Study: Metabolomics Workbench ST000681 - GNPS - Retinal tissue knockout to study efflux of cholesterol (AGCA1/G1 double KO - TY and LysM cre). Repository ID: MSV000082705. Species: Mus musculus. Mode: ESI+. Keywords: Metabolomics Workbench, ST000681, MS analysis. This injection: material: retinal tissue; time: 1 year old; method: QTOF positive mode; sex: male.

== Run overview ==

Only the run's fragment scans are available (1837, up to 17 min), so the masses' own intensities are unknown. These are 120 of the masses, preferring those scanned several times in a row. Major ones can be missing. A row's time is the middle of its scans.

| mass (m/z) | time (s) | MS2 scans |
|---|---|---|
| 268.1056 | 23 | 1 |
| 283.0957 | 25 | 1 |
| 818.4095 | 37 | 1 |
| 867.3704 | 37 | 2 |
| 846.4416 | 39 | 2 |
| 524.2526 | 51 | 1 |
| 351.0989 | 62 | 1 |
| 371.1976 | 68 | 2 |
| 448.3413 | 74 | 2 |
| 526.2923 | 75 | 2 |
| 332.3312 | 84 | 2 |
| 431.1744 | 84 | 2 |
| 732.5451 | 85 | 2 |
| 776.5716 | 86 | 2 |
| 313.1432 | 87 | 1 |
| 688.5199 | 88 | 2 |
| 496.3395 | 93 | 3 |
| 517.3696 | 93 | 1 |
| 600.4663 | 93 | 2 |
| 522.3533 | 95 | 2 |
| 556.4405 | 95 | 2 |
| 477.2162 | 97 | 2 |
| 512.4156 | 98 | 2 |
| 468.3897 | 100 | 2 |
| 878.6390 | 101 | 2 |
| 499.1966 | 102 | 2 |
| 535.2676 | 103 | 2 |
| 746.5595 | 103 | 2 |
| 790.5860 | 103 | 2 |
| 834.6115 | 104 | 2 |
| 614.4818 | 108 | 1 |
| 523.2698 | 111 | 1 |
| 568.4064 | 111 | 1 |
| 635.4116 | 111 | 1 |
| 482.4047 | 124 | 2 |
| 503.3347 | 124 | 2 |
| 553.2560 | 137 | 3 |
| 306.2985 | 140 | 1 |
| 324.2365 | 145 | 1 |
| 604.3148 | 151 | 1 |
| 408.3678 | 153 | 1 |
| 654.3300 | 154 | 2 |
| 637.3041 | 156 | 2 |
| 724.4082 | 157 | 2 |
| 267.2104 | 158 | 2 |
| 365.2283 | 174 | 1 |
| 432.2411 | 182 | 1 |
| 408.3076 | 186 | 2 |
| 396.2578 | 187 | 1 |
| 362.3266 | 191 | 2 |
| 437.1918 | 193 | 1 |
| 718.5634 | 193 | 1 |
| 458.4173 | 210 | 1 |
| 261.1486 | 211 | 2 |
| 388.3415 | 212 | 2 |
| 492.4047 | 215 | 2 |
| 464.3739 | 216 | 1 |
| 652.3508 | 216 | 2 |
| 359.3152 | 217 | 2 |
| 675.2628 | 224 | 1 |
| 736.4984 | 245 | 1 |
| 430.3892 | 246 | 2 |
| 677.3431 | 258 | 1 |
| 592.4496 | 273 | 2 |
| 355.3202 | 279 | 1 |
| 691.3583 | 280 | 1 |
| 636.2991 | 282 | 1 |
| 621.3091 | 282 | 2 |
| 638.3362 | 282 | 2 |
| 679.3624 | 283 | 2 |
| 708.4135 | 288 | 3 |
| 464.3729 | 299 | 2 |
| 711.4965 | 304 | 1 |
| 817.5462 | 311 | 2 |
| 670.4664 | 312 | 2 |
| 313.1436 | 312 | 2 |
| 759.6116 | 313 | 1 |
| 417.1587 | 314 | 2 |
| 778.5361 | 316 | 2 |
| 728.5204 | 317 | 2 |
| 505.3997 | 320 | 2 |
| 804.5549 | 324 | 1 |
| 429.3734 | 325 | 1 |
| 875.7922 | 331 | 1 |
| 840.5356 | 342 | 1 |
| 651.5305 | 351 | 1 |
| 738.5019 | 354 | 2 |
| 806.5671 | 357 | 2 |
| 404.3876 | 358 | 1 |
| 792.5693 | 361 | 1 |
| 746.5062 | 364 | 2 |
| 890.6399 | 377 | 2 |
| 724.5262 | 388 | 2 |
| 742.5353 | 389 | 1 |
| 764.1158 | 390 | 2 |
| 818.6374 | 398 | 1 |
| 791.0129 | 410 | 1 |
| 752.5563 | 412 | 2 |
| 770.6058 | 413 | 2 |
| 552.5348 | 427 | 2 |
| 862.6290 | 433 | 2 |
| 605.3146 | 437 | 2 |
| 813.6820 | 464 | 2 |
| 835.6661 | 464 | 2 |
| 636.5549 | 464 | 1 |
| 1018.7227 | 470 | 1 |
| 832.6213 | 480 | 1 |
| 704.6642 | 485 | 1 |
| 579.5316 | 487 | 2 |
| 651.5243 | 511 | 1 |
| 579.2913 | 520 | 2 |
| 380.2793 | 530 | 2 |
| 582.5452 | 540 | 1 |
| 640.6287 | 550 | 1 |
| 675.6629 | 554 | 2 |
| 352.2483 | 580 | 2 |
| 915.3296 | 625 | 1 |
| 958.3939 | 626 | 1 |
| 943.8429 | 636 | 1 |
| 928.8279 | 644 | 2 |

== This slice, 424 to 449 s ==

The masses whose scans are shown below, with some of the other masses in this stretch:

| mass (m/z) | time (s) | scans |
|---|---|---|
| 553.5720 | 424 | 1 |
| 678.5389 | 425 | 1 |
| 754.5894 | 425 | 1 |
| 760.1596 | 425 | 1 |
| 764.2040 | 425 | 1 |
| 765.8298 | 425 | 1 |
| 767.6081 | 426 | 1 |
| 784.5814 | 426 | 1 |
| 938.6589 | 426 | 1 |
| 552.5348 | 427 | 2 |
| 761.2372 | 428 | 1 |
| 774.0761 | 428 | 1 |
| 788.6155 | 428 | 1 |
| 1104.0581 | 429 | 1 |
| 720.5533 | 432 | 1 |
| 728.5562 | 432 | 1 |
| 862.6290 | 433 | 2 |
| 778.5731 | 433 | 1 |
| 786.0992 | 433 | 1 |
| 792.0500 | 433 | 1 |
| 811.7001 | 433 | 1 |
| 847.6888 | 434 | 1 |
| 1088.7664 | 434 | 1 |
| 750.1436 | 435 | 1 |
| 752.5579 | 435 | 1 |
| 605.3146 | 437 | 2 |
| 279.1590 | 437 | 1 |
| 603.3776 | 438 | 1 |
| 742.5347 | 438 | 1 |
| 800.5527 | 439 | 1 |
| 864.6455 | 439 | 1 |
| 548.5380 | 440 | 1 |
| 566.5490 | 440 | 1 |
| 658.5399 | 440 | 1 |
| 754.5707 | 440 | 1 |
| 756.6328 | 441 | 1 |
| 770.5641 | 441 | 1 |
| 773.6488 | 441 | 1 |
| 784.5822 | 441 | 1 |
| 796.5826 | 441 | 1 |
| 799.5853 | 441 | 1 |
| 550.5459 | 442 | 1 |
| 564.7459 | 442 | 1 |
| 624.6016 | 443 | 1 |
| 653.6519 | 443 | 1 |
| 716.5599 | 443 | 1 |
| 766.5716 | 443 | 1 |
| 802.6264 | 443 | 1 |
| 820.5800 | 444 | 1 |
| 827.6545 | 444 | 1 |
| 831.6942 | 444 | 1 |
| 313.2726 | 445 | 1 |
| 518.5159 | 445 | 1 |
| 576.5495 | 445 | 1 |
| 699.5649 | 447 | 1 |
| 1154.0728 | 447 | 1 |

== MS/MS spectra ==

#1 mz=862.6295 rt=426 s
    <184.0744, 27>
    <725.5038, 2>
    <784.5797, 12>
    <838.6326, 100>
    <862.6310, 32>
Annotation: Ion formula probably C50H89NO8P+.

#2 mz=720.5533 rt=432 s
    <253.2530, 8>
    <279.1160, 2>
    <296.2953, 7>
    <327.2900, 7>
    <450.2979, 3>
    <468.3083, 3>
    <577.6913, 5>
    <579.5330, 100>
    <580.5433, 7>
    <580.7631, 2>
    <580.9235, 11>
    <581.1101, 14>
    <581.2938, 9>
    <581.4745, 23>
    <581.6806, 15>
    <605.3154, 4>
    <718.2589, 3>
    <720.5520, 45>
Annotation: Fragments are those of a phosphatidylethanolamine. Mass fits PE 34:0, C39H78NO8P, as [M+H]+. Only the total of carbons and double bonds is known.
Fragment ions: 253.2530 C17H33O+ | 296.2953 C19H38NO+ | 327.2900 C20H39O3+ | 579.5330 C37H71O4+ | 720.5520 C39H79NO8P+ precursor

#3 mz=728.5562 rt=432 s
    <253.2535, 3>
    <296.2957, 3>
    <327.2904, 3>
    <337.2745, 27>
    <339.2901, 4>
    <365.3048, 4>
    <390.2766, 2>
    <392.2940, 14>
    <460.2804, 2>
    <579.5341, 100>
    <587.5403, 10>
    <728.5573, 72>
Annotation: Tentatively the lipid PE O-36:3 (C41H78NO7P, [M+H]+). (p = 0.50).
Fragment ions: 337.2745 C21H37O3+ | 339.2901 C21H39O3+ | 579.5341 C37H71O4+ | 587.5403 C39H71O3+ | 728.5573 C41H79NO7P+ precursor

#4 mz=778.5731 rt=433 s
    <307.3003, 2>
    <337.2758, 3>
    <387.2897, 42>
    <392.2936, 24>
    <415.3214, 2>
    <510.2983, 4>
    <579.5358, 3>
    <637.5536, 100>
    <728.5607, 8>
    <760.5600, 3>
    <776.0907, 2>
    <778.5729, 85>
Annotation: Composition C45H81NO7P+; not identified further.

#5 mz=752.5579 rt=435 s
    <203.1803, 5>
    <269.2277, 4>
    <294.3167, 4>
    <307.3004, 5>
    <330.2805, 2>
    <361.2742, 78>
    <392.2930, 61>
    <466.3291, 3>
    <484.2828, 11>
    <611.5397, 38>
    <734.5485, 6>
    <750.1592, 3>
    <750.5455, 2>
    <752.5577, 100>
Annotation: Lipid PE O-38:5 (C43H78NO7P, [M+H]+); chains and positions are not fixed. (p = 0.99).
Fragment ions: 203.1803 C15H23+ | 269.2277 C20H29+ | 294.3167 C20H40N+ | 307.3004 C21H39O+ | 361.2742 C23H37O3+ | 466.3291 C23H49NO6P+ | 484.2828 C25H43NO6P+ | 611.5397 C41H71O3+ | 734.5485 C43H77NO6P+ | 752.5577 C43H79NO7P+ precursor

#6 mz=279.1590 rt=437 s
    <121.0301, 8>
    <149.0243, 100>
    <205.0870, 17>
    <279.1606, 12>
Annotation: [M+H]+ of C16H22O4; a weak lead is Dibutyl phthalate, CCCCOC(=O)c1ccccc1C(=O)OCCCC or something close to it. (p = 0.52).
Fragment ions: 149.0243 C8H5O3+ | 205.0870 C12H13O3+ | 279.1606 C16H23O4+ precursor

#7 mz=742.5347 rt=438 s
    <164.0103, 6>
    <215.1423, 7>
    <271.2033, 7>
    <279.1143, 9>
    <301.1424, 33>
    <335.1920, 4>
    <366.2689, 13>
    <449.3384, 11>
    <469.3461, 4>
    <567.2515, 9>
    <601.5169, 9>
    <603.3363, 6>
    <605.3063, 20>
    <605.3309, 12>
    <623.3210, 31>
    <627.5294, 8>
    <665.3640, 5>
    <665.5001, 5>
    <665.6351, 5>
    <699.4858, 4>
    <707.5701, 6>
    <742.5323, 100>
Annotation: Probably PE 34:0, C39H78NO8P, as [M+Na]+. A better scan would help confirm this. (p = 0.84).
Fragment ions: 449.3384 C24H50O5P+ | 601.5169 C37H70NaO4+ | 742.5323 C39H78NNaO8P+ precursor

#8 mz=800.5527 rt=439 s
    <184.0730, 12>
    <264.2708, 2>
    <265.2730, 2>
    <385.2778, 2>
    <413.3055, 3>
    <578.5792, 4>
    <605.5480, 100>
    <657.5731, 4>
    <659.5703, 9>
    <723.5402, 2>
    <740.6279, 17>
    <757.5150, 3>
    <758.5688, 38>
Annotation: Tentatively the lipid PE O-40:6 (C45H80NO7P, [M+Na]+). This ion alone may not settle the call. (p = 0.58)

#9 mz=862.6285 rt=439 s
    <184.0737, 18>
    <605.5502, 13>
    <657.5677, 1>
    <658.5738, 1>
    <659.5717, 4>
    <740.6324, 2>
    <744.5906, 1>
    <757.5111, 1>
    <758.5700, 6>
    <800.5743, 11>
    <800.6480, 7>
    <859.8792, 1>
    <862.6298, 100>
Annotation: Level 3: PC 42:6 | C50H88NO8P | [M+H]+. Only the total of carbons and double bonds is known.
Fragment ions: 184.0737 C5H15NO4P+ | 605.5502 C39H73O4+ | 800.5743 C48H81O7P+• | 862.6298 C50H89NO8P+ precursor

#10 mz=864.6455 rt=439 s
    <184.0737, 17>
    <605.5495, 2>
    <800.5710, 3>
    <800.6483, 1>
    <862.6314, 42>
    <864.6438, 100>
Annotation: Ion formula probably C50H91NO8P+. A better scan would help confirm this.

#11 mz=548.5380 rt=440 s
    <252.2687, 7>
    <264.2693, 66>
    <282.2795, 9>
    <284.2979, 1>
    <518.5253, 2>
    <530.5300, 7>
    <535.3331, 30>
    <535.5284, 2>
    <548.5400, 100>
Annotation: Composition C36H70NO2+; not identified further. (p = 1.00).
Fragment ions: 252.2687 C17H34N+ | 264.2693 C18H34N+ | 282.2795 C18H36NO+ | 530.5300 C36H68NO+ | 548.5400 C36H70NO2+ precursor

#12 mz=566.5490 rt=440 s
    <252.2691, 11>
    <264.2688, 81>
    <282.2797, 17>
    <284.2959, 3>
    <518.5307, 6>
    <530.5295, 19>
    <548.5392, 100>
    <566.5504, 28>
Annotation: Level 3: Cer 18:1;O2/18:0 | C36H71NO3 | [M+H]+. Double-bond positions are not determined.
Fragment ions: 252.2691 C17H34N+ | 264.2688 C18H34N+ | 282.2797 C18H36NO+ | 518.5307 C35H68NO+ | 530.5295 C36H68NO+ | 548.5392 C36H70NO2+ | 566.5504 C36H72NO3+ precursor

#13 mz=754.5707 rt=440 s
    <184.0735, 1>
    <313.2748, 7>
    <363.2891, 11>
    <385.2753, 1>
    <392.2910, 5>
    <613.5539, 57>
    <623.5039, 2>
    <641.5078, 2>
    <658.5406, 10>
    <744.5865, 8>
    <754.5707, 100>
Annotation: Ion formula probably C43H81NO7P+. (p = 0.88). Class: Glycerophospholipids.
Fragment ions: 313.2748 C19H37O3+ | 363.2891 C23H39O3+ | 392.2910 C20H43NO4P+ | 613.5539 C41H73O3+ | 754.5707 C43H81NO7P+ precursor

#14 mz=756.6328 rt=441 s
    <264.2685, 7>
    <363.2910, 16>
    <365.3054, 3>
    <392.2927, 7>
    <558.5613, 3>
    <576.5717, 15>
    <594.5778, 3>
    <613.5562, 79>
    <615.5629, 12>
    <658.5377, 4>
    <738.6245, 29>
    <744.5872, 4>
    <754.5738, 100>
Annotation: Composition C44H86NO8+; not identified further. (p = 0.96). Class: Sphingolipids.
Fragment ions: 264.2685 C18H34N+ | 363.2910 C23H39O3+ | 576.5717 C38H74NO2+ | 613.5562 C41H73O3+ | 738.6245 C44H84NO7+

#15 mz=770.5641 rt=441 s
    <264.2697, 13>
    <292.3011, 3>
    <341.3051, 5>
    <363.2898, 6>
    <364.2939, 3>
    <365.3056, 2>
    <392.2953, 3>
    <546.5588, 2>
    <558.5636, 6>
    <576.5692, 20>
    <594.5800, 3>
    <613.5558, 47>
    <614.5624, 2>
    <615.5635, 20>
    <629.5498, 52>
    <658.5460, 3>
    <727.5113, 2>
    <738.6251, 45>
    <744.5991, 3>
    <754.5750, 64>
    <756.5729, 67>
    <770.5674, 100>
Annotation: Ion formula probably C41H82NNaO8P+.

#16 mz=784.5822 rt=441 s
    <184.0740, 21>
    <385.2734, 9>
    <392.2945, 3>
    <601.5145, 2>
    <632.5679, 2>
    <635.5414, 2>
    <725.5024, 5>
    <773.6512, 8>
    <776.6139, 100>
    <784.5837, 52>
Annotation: Ion formula probably C44H83NO8P+. Some main peaks are unassigned, so the spectrum may be mixed.

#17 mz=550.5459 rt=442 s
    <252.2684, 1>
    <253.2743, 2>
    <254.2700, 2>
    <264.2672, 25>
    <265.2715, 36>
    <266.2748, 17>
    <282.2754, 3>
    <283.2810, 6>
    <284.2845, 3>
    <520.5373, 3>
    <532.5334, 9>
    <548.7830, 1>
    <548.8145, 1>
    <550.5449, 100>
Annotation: Composition C36H70NO2+; not identified further. What was isolated is the M+2 isotope of that ion.

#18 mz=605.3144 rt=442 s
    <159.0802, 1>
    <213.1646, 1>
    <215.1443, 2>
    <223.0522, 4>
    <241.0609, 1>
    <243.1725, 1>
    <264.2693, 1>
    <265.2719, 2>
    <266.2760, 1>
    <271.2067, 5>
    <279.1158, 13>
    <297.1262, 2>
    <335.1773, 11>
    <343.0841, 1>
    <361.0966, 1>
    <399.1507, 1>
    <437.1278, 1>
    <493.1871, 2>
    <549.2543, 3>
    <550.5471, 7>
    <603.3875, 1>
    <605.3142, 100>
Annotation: Likely Bis (2,4-di-tert-butylphenyl) pentaerythritol diphosphite, CC(C)(C)c1ccc(OP2OCC3(CO2)COP(Oc2ccc(C(C)(C)C)cc2C(C)(C)C)OC3)c(C(C)(C)C)c1 (C33H50O6P2, [M+H]+). (p = 0.75).
Candidates for C33H50O6P2 [M+H]+, with the chance of each: Bis (2,4-di-tert-butylphenyl) pentaerythritol diphosphite, CC(C)(C)c1ccc(OP2OCC3(CO2)COP(Oc2ccc(C(C)(C)C)cc2C(C)(C)C)OC3)c(C(C)(C)C)c1 0.75 | not listed 0.25
Fragment ions: 159.0802 C11H11O+ | 213.1646 C16H21+ | 215.1443 C15H19O+ | 223.0522 C11H12O3P+ | 271.2067 C19H27O+ | 343.0841 C15H21O5P2+ | 361.0966 C15H23O6P2+ | 399.1507 C19H29O5P2+ | 437.1278 C21H27O6P2+ | 549.2543 C29H43O6P2+ | 605.3142 C33H51O6P2+ precursor

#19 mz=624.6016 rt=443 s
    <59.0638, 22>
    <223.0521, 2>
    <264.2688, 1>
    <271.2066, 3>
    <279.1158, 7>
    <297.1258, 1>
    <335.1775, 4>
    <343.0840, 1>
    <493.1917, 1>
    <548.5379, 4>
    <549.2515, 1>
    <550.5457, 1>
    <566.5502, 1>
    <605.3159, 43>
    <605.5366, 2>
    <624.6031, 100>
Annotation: Likely inorganic or metal-containing ion. A better scan would help confirm this. (p = 0.78)

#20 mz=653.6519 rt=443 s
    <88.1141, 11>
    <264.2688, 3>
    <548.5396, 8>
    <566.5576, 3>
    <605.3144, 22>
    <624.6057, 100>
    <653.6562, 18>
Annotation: Likely inorganic or metal-containing ion. (p = 0.80)

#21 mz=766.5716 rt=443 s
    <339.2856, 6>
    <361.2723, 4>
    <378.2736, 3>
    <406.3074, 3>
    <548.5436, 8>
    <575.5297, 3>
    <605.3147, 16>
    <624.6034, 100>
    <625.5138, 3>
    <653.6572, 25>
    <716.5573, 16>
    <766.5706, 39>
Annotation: Ion formula probably C44H81NO7P+.

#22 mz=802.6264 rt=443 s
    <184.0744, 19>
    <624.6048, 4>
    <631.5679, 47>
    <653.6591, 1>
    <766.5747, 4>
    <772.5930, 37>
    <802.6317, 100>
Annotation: Ion formula probably C45H89NO8P+. (p = 0.57).
Fragment ions: 184.0744 C5H15NO4P+ | 631.5679 C41H75O4+ | 802.6317 C45H89NO8P+ precursor

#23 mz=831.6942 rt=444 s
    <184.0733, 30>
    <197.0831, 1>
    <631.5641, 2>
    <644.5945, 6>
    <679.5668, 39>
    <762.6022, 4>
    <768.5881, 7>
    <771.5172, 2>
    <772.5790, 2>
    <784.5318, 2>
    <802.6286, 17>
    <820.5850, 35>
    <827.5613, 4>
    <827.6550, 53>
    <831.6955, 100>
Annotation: Ion formula probably C47H96N2O7P+.

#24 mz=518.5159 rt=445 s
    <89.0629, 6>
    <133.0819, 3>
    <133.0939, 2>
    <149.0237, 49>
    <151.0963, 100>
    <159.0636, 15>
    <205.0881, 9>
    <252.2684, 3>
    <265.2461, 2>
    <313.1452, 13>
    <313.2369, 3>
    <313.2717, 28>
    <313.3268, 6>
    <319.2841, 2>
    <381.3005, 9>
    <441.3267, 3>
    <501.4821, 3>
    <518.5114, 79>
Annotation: Ion formula probably C31H68NO4+. A better scan would help confirm this.

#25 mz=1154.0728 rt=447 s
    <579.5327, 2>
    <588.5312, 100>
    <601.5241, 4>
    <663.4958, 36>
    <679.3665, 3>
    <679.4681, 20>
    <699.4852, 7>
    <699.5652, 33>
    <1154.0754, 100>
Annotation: Ion formula probably C72H142N2NaO6+. This ion alone may not settle the call. Some main peaks are unassigned, so the spectrum may be mixed.

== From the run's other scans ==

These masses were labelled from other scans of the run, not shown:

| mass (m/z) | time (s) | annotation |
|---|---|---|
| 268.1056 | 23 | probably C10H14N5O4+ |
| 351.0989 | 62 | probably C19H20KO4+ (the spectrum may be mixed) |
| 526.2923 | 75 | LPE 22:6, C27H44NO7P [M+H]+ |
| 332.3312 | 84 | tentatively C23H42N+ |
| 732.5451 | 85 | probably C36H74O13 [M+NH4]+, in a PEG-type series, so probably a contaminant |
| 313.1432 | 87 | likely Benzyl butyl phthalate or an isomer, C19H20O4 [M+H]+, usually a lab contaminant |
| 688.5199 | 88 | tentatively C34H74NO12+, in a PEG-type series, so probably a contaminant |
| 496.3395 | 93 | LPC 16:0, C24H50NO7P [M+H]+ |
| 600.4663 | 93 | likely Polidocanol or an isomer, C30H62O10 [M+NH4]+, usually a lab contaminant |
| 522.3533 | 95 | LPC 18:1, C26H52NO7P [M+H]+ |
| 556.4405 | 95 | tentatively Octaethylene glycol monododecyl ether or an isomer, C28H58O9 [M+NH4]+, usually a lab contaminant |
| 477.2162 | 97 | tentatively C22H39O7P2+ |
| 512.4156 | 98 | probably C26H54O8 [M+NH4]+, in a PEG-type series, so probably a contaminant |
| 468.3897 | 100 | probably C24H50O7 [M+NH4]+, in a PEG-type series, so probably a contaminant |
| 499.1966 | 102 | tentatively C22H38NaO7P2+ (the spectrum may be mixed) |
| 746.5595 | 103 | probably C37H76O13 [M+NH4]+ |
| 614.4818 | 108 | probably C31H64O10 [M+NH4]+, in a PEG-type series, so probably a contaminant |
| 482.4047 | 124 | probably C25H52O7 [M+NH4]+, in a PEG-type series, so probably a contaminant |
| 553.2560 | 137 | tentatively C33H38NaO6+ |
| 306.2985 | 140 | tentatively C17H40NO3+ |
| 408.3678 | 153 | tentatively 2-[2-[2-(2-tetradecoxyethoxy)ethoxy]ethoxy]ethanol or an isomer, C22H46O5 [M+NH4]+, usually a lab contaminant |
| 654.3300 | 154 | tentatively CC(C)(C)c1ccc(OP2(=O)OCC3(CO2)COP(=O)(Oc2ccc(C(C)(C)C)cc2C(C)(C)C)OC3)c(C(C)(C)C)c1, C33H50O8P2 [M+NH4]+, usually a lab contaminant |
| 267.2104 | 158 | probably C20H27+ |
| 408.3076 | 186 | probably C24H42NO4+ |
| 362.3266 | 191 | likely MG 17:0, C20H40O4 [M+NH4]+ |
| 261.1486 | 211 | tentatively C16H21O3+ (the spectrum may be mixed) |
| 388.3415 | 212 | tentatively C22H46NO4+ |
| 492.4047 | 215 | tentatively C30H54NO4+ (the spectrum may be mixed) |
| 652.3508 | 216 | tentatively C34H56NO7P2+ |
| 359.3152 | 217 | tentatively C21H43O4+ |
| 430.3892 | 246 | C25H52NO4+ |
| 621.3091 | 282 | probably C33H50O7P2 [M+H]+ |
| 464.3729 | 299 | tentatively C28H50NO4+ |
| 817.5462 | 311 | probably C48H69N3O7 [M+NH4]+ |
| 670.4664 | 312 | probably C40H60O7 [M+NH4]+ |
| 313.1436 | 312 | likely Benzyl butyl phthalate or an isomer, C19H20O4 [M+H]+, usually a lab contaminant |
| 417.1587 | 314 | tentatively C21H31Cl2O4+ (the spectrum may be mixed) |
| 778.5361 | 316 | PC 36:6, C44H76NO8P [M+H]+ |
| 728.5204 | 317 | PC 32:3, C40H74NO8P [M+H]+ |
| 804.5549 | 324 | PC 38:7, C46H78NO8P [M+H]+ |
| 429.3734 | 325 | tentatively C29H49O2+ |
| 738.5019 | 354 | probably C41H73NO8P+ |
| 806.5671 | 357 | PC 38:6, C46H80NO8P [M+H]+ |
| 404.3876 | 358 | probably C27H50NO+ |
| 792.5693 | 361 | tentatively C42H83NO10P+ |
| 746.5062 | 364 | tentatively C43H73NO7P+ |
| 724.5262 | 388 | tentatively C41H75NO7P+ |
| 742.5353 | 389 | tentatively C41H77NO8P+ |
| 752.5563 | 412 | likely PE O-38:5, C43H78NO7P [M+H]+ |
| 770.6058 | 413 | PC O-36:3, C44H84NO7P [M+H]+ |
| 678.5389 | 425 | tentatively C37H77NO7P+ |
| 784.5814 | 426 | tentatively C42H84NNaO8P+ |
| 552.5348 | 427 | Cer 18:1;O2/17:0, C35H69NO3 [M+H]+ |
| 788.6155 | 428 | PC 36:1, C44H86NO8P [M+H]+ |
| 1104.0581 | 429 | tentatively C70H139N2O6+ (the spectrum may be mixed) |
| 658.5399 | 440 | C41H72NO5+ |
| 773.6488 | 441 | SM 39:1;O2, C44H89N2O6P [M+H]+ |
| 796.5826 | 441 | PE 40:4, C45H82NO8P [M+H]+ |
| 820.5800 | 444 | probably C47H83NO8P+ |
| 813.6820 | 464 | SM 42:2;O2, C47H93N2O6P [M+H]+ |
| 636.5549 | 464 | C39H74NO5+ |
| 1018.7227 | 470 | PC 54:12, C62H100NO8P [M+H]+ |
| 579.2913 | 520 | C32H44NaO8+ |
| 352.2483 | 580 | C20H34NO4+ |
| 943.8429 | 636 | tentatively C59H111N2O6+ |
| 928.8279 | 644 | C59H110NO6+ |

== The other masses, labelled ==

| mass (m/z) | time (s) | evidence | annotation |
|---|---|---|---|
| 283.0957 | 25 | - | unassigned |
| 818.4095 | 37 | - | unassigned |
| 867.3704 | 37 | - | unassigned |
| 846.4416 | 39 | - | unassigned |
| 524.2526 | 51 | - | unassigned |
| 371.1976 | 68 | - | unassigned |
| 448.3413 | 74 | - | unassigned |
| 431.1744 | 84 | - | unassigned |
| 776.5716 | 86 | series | likely an ethoxylated polymer, one of a series 44.026 Da apart in neutral mass |
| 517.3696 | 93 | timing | probably [M+Na]+ of the molecule that gives 512.4156 (C26H54O8), in a PEG-type series, so probably a contaminant |
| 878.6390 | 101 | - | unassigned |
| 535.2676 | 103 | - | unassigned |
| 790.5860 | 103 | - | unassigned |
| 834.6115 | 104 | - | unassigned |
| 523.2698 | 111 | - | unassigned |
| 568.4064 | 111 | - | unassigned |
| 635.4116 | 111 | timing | probably [M+K]+ of the molecule that gives 614.4818 (C31H64O10), in a PEG-type series, so probably a contaminant |
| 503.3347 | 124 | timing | probably [M+K]+ of the molecule that gives 482.4047 (C25H52O7), in a PEG-type series, so probably a contaminant |
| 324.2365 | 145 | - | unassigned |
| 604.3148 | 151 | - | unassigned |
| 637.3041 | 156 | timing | probably [M+H]+ of the molecule that gives 654.3300 (C33H50O8P2), usually a lab contaminant |
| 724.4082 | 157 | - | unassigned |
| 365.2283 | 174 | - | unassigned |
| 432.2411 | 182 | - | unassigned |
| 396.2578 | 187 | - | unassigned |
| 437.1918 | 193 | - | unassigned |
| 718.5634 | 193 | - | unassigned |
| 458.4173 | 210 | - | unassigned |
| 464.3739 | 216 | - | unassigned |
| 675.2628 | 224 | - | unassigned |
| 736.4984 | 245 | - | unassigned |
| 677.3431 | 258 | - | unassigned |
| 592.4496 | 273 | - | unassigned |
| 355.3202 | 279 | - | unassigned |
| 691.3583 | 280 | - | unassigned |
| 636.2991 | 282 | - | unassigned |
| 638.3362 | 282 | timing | probably [M+NH4]+ of the molecule that gives 621.3091 (C33H50O7P2) |
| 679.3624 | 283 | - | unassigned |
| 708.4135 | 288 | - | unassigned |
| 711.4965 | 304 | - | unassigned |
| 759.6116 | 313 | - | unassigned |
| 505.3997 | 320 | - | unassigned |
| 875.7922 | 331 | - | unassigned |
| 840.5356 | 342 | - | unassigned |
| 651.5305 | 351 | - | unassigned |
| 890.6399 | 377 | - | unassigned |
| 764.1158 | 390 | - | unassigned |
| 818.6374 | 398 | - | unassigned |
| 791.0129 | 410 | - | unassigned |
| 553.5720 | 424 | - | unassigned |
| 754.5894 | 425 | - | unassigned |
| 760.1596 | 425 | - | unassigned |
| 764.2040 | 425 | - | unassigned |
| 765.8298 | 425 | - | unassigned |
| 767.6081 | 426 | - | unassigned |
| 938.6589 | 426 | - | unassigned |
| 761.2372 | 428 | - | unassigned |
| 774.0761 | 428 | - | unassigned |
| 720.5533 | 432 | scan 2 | PE 34:0, C39H78NO8P [M+H]+ |
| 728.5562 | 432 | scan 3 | tentatively PE O-36:3, C41H78NO7P [M+H]+ |
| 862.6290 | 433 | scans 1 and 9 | PC 42:6, C50H88NO8P [M+H]+ |
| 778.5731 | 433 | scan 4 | probably C45H81NO7P+ |
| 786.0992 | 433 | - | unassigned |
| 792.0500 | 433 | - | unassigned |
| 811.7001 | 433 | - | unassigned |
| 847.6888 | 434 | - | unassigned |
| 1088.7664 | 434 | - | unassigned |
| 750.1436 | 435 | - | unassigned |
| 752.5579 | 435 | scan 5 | PE O-38:5, C43H78NO7P [M+H]+ |
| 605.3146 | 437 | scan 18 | likely Bis (2,4-di-tert-butylphenyl) pentaerythritol diphosphite, C33H50O6P2 [M+H]+, usually a lab contaminant |
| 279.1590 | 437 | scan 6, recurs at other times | tentatively Dibutyl phthalate or an isomer, C16H22O4 [M+H]+, usually a lab contaminant (perhaps background, or a peak's tail) |
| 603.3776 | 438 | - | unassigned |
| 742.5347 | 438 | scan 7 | likely PE 34:0, C39H78NO8P [M+Na]+ |
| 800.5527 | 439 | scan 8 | tentatively PE O-40:6, C45H80NO7P [M+Na]+ |
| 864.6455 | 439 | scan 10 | tentatively C50H91NO8P+ |
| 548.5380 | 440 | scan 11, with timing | probably [M+H-H2O]+ of the molecule that gives 566.5490 (Cer 18:1;O2/18:0) |
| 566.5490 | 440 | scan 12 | Cer 18:1;O2/18:0, C36H71NO3 [M+H]+ |
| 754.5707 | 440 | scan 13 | tentatively C43H81NO7P+ |
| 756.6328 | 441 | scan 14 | C44H86NO8+ |
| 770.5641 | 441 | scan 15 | tentatively C41H82NNaO8P+ |
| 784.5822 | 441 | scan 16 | tentatively C44H83NO8P+ (the spectrum may be mixed) |
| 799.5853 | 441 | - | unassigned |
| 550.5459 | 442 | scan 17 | perhaps an isotope peak of C36H70NO2+ |
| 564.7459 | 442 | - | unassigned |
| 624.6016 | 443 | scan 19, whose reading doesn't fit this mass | unassigned |
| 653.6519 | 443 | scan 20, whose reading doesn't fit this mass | unassigned |
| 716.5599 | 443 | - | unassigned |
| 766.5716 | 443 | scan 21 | tentatively C44H81NO7P+ |
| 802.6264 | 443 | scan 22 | tentatively C45H89NO8P+ |
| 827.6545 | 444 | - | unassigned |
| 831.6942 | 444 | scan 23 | tentatively C47H96N2O7P+ |
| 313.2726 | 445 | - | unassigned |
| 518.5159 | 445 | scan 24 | tentatively C31H68NO4+ |
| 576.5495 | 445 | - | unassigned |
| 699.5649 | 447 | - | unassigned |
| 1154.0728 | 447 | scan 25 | tentatively C72H142N2NaO6+ (the spectrum may be mixed) |
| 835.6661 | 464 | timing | probably [M+Na]+ of the molecule that gives 813.6820 (SM 42:2;O2) |
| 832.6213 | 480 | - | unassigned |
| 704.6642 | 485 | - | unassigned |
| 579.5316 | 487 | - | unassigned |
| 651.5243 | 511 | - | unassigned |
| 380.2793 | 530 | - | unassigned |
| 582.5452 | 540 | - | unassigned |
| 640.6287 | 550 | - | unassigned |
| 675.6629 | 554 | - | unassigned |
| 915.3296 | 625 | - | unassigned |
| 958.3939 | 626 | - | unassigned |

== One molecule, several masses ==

- At 98 s, 2 masses probably come from one molecule, C26H54O8, in a PEG-type series, so probably a contaminant: 512.4156 [M+NH4]+ and 517.3696 [M+Na]+.
- At 108 s, 2 masses probably come from one molecule, C31H64O10, in a PEG-type series, so probably a contaminant: 614.4818 [M+NH4]+ and 635.4116 [M+K]+.
- At 124 s, 2 masses probably come from one molecule, C25H52O7, in a PEG-type series, so probably a contaminant: 482.4047 [M+NH4]+ and 503.3347 [M+K]+.
- At 154 s, 2 masses probably come from one molecule, tentatively CC(C)(C)c1ccc(OP2(=O)OCC3(CO2)COP(=O)(Oc2ccc(C(C)(C)C)cc2C(C)(C)C)OC3)c(C(C)(C)C)c1 (C33H50O8P2), usually a lab contaminant: 654.3300 [M+NH4]+ and 637.3041 [M+H]+.
- At 282 s, 2 masses probably come from one molecule, C33H50O7P2: 621.3091 [M+H]+ and 638.3362 [M+NH4]+.
- At 440 s, 2 masses probably come from one molecule, Cer 18:1;O2/18:0 (C36H71NO3): 566.5490 [M+H]+ and 548.5380 [M+H-H2O]+.
- At 464 s, 2 masses probably come from one molecule, SM 42:2;O2 (C47H93N2O6P): 813.6820 [M+H]+ and 835.6661 [M+Na]+.